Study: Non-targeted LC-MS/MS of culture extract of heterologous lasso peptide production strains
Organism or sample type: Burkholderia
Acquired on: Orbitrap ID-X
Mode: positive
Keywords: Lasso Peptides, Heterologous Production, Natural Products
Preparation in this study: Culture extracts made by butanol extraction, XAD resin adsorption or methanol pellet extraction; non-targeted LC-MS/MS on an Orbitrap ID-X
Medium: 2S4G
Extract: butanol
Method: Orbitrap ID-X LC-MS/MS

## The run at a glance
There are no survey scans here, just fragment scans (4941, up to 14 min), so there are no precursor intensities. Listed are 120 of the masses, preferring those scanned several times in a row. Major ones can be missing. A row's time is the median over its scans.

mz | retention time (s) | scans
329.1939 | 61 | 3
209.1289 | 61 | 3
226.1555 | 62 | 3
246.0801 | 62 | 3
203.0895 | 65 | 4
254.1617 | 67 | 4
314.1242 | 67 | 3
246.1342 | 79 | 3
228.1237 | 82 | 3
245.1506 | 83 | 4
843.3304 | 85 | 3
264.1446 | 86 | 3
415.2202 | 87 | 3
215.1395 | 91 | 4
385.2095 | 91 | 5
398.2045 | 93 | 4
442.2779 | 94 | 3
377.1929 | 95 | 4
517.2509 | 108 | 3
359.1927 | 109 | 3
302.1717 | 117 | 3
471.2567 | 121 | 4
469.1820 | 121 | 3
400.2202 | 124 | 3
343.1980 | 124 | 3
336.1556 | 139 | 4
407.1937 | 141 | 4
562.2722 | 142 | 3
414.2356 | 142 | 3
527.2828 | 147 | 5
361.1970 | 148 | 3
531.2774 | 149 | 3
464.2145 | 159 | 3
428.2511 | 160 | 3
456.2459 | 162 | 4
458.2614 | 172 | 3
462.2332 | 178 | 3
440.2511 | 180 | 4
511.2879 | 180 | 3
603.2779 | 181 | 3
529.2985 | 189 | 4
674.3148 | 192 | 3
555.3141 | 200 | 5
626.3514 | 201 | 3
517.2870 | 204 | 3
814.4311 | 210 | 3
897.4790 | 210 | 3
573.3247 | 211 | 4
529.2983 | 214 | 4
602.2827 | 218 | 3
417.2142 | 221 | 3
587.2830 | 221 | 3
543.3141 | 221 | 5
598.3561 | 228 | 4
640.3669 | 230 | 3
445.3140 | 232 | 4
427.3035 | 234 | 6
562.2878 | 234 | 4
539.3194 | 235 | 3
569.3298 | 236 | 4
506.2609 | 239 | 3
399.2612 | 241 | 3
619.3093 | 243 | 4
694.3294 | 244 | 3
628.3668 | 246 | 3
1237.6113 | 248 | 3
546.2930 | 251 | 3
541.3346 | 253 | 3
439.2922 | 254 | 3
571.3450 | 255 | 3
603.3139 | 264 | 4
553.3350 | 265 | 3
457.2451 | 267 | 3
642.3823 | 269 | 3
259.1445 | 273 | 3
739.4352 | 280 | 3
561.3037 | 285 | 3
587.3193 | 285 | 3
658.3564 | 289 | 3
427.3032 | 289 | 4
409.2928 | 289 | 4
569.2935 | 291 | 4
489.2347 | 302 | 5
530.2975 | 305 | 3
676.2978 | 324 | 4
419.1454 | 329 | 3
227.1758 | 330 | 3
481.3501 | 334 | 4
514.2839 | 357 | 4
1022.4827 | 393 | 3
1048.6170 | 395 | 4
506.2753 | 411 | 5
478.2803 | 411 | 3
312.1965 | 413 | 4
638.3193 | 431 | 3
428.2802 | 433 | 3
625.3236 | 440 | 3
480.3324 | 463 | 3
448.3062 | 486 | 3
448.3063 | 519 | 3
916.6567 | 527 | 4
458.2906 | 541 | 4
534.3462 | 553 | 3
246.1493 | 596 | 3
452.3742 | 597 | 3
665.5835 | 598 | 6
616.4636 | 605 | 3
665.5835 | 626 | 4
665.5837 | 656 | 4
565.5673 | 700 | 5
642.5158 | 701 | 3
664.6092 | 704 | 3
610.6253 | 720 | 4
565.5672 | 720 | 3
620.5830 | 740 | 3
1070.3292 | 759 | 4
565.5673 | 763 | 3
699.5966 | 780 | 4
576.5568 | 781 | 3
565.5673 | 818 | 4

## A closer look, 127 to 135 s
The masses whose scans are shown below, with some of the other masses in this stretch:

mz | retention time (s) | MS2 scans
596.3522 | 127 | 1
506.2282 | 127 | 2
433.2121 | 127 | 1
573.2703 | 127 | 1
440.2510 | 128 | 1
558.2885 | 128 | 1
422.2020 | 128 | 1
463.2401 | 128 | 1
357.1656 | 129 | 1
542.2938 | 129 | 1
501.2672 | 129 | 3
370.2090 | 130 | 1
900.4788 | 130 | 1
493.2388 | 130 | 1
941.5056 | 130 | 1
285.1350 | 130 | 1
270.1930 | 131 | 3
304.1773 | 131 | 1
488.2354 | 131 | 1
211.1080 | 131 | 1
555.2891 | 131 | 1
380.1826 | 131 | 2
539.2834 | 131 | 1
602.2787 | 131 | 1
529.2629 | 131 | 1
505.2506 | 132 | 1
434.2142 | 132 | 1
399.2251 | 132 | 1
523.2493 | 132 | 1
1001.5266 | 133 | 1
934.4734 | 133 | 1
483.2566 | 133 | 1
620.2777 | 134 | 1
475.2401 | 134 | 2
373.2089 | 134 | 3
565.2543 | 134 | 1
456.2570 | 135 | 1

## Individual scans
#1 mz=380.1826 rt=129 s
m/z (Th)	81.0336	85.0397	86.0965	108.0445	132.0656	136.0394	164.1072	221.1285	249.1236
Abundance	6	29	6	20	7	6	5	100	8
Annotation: By mass alone: 164.1072 C10H14NO+, 132.0656 C5H10NO3+, 108.0445 C6H6NO+, 86.0965 C5H12N+, 85.0397 C3H5N2O+, 81.0336 C5H5O+. Formula candidates: C18H26N3O6+, score 0.47.

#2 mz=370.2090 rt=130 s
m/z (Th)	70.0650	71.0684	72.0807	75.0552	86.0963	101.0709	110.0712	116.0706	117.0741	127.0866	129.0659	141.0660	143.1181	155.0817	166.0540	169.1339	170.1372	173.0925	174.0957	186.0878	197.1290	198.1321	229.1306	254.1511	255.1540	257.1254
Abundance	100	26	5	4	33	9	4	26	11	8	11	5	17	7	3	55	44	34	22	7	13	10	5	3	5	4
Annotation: By mass alone: 173.0925 C7H13N2O3+, 169.1339 C9H17N2O+, 155.0817 C7H11N2O2+, 143.1181 C7H15N2O+, 141.0660 C6H9N2O2+, 129.0659 C5H9N2O2+, 127.0866 C6H11N2O+, 116.0706 C5H10NO2+, 101.0709 C4H9N2O+, 86.0963 C5H12N+, 72.0807 C4H10N+, 70.0650 C4H8N+. Possible markers: 86.0963 (leucine or isoleucine immonium), 70.0650 (proline immonium).

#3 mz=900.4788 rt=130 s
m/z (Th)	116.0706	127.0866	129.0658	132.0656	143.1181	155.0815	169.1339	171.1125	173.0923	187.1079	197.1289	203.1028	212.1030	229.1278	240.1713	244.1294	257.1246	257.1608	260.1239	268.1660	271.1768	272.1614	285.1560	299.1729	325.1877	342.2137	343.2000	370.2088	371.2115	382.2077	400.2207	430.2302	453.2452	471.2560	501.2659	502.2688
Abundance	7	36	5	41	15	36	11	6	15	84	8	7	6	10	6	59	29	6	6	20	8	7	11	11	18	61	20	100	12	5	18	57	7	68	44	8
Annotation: By mass alone: 173.0923 C7H13N2O3+, 169.1339 C9H17N2O+, 155.0815 C7H11N2O2+, 143.1181 C7H15N2O+, 132.0656 C5H10NO3+, 129.0658 C5H9N2O2+, 127.0866 C6H11N2O+, 116.0706 C5H10NO2+.

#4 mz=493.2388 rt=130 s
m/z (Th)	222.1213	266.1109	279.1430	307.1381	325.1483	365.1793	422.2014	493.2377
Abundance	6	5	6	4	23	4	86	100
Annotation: Best ion formula, uncertain: C20H34N6NaO7+. Confidence 0.75.
Peak formulas, by exact mass:
  222.1213 = C9H17N3NaO2+
  266.1109 = C10H17N3NaO4+
  307.1381 = C12H20N4NaO4+
  325.1483 = C12H22N4NaO5+
  422.2014 = C17H29N5NaO6+
  493.2377 = C20H34N6NaO7+ precursor

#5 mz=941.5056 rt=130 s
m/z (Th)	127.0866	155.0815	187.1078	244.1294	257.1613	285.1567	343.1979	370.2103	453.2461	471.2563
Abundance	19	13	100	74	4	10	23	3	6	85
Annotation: Best ion formula, uncertain: C40H69N12O14+. This ion alone may not settle the call. Confidence 0.64.
Peak formulas, by exact mass:
  127.0866 = C6H11N2O+
  155.0815 = C7H11N2O2+
  187.1078 = C8H15N2O3+
  244.1294 = C10H18N3O4+

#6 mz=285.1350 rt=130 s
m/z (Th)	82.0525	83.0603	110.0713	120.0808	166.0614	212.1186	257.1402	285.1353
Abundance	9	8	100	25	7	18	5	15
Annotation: [M+H]+ of C15H16N4O2; probably CYCLO(-HIS-PHE), O=C1NC(Cc2cnc[nH]2)C(=O)NC1Cc1ccccc1 or a near isomer. Confidence 0.71. Likely class: Carboxylic acids and derivatives.
Peak formulas, by exact mass:
  83.0603 = C4H7N2+
  110.0713 = C5H8N3+
  120.0808 = C8H10N+
  166.0614 = C7H8N3O2+
  212.1186 = C13H14N3+
  257.1402 = C14H17N4O+
  285.1353 = C15H17N4O2+ precursor

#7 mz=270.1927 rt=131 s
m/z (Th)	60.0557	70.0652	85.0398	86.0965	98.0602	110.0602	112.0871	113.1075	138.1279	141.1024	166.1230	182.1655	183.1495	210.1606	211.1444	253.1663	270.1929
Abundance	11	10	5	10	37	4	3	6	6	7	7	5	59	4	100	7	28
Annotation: The ion is C12H24N5O2+. Confidence 1.00.
Peak formulas, by exact mass:
  70.0652 = C4H8N+
  85.0398 = C3H5N2O+
  86.0965 = C5H12N+
  98.0602 = C5H8NO+
  110.0602 = C6H8NO+
  113.1075 = C6H13N2+
  138.1279 = C9H16N+
  141.1024 = C7H13N2O+
  166.1230 = C10H16NO+
  182.1655 = C10H20N3+
  183.1495 = C10H19N2O+
  211.1444 = C11H19N2O2+
  253.1663 = C12H21N4O2+
  270.1929 = C12H24N5O2+ precursor

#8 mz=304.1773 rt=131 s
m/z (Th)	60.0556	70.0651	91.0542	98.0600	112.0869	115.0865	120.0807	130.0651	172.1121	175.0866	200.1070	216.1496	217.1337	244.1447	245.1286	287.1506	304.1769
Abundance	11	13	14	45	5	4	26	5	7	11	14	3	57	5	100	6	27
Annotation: [M+H]+ of C15H21N5O2; probably N=C(N)NCCCC1NC(=O)C(Cc2ccccc2)NC1=O or a near isomer. Confidence 0.74.
Peak formulas, by exact mass:
  70.0651 = C4H8N+
  91.0542 = C7H7+
  98.0600 = C5H8NO+
  112.0869 = C5H10N3+
  120.0807 = C8H10N+
  130.0651 = C9H8N+
  172.1121 = C12H14N+
  175.0866 = C10H11N2O+
  200.1070 = C13H14NO+
  217.1337 = C13H17N2O+
  244.1447 = C14H18N3O+
  245.1286 = C14H17N2O2+
  287.1506 = C15H19N4O2+
  304.1769 = C15H22N5O2+ precursor

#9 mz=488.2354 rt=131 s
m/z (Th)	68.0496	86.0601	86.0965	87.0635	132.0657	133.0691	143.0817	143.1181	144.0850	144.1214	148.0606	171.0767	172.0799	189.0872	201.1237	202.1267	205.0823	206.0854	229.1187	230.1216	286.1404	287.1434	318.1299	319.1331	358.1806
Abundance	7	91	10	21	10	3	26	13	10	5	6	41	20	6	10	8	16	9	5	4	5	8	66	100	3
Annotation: Likely formula C20H33N5O9 ([M+H]+, ion C20H34N5O9+). Confidence 0.72.
Candidates for C20H33N5O9 [M+H]+, with the chance of each:
  CC(C)CC(NC(=O)CN)C(=O)N1CC(O)CC1C(=O)NCC(=O)NC(CCC(=O)O)C(=O)O (0.25)
  CCC(C)C(NC(=O)CN)C(=O)N1CC(O)CC1C(=O)NCC(=O)NC(CCC(=O)O)C(=O)O (in silico) (0.03)
  none of these (0.72)
Peak formulas, by exact mass:
  68.0496 = C4H6N+
  86.0601 = C4H8NO+
  86.0965 = C5H12N+
  132.0657 = C5H10NO3+
  143.0817 = C6H11N2O2+
  143.1181 = C7H15N2O+
  148.0606 = C5H10NO4+
  171.0767 = C7H11N2O3+
  189.0872 = C7H13N2O4+
  201.1237 = C9H17N2O3+
  205.0823 = C7H13N2O5+
  229.1187 = C10H17N2O4+
  286.1404 = C12H20N3O5+
  318.1299 = C12H20N3O7+

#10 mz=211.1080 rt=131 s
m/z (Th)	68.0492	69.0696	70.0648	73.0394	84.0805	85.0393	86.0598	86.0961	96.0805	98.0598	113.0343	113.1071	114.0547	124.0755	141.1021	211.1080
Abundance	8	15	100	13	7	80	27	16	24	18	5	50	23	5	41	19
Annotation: Likely formula C10H14N2O3 ([M+H]+, ion C10H15N2O3+). Confidence 0.96. Likely class: Carboxylic acids and derivatives.
Candidates for C10H14N2O3 [M+H]+, with the chance of each:
  CC(=O)N1C(=O)C2CCCN2C(=O)C1C (0.06)
  Cyclic-Pro-hyp, O=C1C2CC(O)CN2C(=O)C2CCCN12 (0.04)
  none of these (0.90)
Peak formulas, by exact mass:
  68.0492 = C4H6N+
  69.0696 = C5H9+
  70.0648 = C4H8N+
  73.0394 = C2H5N2O+
  84.0805 = C5H10N+
  85.0393 = C3H5N2O+
  86.0598 = C4H8NO+
  86.0961 = C5H12N+
  96.0805 = C6H10N+
  98.0598 = C5H8NO+
  113.0343 = C4H5N2O2+
  113.1071 = C6H13N2+
  114.0547 = C5H8NO2+
  124.0755 = C7H10NO+
  141.1021 = C7H13N2O+
  211.1080 = C10H15N2O3+ precursor

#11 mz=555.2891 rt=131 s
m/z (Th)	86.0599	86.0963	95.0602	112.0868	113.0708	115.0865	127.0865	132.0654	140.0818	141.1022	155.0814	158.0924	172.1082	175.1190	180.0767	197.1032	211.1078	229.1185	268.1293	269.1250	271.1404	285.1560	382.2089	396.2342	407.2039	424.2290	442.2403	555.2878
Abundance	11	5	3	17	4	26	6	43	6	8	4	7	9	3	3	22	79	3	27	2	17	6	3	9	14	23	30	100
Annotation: By mass alone: 172.1082 C7H14N3O2+, 158.0924 C6H12N3O2+, 155.0814 C7H11N2O2+, 141.1022 C7H13N2O+, 140.0818 C6H10N3O+, 132.0654 C5H10NO3+, 127.0865 C6H11N2O+, 115.0865 C5H11N2O+, 112.0868 C5H10N3+, 86.0963 C5H12N+, 86.0599 C4H8NO+. Formula candidates: C22H43N4O12+, score 0.09.

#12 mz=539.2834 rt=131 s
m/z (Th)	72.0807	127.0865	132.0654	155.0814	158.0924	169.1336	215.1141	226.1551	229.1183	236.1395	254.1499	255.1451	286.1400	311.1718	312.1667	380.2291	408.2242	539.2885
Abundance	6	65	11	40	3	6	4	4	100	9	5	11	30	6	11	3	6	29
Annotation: Best ion formula, uncertain: C24H39N6O8+. Confidence 0.61.
Peak formulas, by exact mass:
  72.0807 = C4H10N+
  127.0865 = C6H11N2O+
  132.0654 = C5H10NO3+
  155.0814 = C7H11N2O2+
  169.1336 = C9H17N2O+
  229.1183 = C10H17N2O4+
  236.1395 = C12H18N3O2+
  254.1499 = C12H20N3O3+
  255.1451 = C11H19N4O3+
  286.1400 = C12H20N3O5+
  311.1718 = C14H23N4O4+
  408.2242 = C19H30N5O5+
  539.2885 = C24H39N6O8+ precursor

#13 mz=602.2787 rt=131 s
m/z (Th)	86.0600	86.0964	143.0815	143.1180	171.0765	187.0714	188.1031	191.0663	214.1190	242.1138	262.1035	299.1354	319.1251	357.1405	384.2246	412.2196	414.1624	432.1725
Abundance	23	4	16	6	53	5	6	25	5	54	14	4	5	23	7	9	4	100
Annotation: Likely formula C24H39N7O11 ([M+H]+, ion C24H40N7O11+). Confidence 0.99.
Peak formulas, by exact mass:
  86.0600 = C4H8NO+
  86.0964 = C5H12N+
  143.0815 = C6H11N2O2+
  143.1180 = C7H15N2O+
  171.0765 = C7H11N2O3+
  187.0714 = C7H11N2O4+
  188.1031 = C7H14N3O3+
  191.0663 = C6H11N2O5+
  214.1190 = C9H16N3O3+
  242.1138 = C10H16N3O4+
  262.1035 = C9H16N3O6+
  319.1251 = C11H19N4O7+
  384.2246 = C17H30N5O5+
  414.1624 = C16H24N5O8+
  432.1725 = C16H26N5O9+

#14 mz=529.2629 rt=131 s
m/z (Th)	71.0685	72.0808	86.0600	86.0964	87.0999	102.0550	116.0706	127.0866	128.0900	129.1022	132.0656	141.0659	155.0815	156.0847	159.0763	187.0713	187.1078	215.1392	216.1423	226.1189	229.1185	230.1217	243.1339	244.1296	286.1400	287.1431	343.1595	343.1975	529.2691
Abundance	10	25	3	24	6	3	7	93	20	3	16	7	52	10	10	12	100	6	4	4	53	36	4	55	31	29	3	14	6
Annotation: Likely formula C22H36N6O9 ([M+H]+, ion C22H37N6O9+). Confidence 0.87. Likely class: Polypeptides.
Candidates for C22H36N6O9 [M+H]+, with the chance of each:
  CC(NC(=O)C1CCCN1C(=O)CNC(=O)C(NC(=O)C(CCC(=O)O)NC(=O)CN)C(C)C)C(=O)O (in silico) (0.14)
  none of these (0.86)
Peak formulas, by exact mass:
  72.0808 = C4H10N+
  86.0964 = C5H12N+
  116.0706 = C5H10NO2+
  127.0866 = C6H11N2O+
  132.0656 = C5H10NO3+
  141.0659 = C6H9N2O2+
  155.0815 = C7H11N2O2+
  159.0763 = C6H11N2O3+
  187.0713 = C7H11N2O4+
  187.1078 = C8H15N2O3+
  215.1392 = C10H19N2O3+
  226.1189 = C10H16N3O3+
  229.1185 = C10H17N2O4+
  244.1296 = C10H18N3O4+
  286.1400 = C12H20N3O5+

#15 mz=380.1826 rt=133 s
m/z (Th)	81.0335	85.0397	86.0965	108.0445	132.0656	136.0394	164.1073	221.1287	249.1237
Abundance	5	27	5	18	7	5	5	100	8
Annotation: Formula candidates: C18H26N3O6+, score 0.50. The first would be C18H25N3O6 as [M+H]+. If C18H26N3O6+: peaks explained: 249.1237 C13H17N2O3+, 221.1287 C12H17N2O2+, 164.1073 C10H14NO+, 136.0394 C7H6NO2+, 132.0656 C5H10NO3+, 108.0445 C6H6NO+, 86.0965 C5H12N+, 85.0397 C3H5N2O+, 81.0335 C5H5O+.

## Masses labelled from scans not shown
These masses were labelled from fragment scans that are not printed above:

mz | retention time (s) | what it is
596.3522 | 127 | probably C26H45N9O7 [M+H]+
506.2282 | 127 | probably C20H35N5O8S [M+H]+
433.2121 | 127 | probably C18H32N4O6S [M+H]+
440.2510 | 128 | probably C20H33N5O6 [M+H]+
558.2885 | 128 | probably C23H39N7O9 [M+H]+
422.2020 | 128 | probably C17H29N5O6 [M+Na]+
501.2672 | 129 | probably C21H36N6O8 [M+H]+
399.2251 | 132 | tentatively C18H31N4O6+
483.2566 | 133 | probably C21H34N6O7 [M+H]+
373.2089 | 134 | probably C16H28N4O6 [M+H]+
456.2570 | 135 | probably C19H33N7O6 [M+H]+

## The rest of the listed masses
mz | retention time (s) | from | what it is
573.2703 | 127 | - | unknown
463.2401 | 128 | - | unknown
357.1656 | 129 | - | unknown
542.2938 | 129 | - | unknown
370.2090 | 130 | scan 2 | unknown
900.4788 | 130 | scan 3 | unknown
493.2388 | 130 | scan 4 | tentatively C20H34N6NaO7+
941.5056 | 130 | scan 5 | tentatively C40H69N12O14+
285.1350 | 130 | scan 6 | likely CYCLO(-HIS-PHE) or an isomer, C15H16N4O2 [M+H]+
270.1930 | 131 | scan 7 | C12H24N5O2+
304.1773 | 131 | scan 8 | likely N=C(N)NCCCC1NC(=O)C(Cc2ccccc2)NC1=O or an isomer, C15H21N5O2 [M+H]+
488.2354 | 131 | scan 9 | probably C20H33N5O9 [M+H]+
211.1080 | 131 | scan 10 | probably C10H14N2O3 [M+H]+
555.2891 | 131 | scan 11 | unknown
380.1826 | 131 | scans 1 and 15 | unknown
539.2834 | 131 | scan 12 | tentatively C24H39N6O8+
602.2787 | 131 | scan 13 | probably C24H39N7O11 [M+H]+
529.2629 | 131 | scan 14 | probably C22H36N6O9 [M+H]+
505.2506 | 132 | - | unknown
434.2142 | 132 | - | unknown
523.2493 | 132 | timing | probably [M+Na]+ of the molecule that gives 501.2672 (C21H36N6O8)
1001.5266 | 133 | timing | probably [2M+H]+ of the molecule that gives 501.2672 (C21H36N6O8)
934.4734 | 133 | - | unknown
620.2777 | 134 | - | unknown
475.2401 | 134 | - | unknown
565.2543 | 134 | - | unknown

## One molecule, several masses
- At 129 s, 3 masses probably come from one molecule, C21H36N6O8: 501.2672 [M+H]+, 523.2493 [M+Na]+ and 1001.5266 [2M+H]+.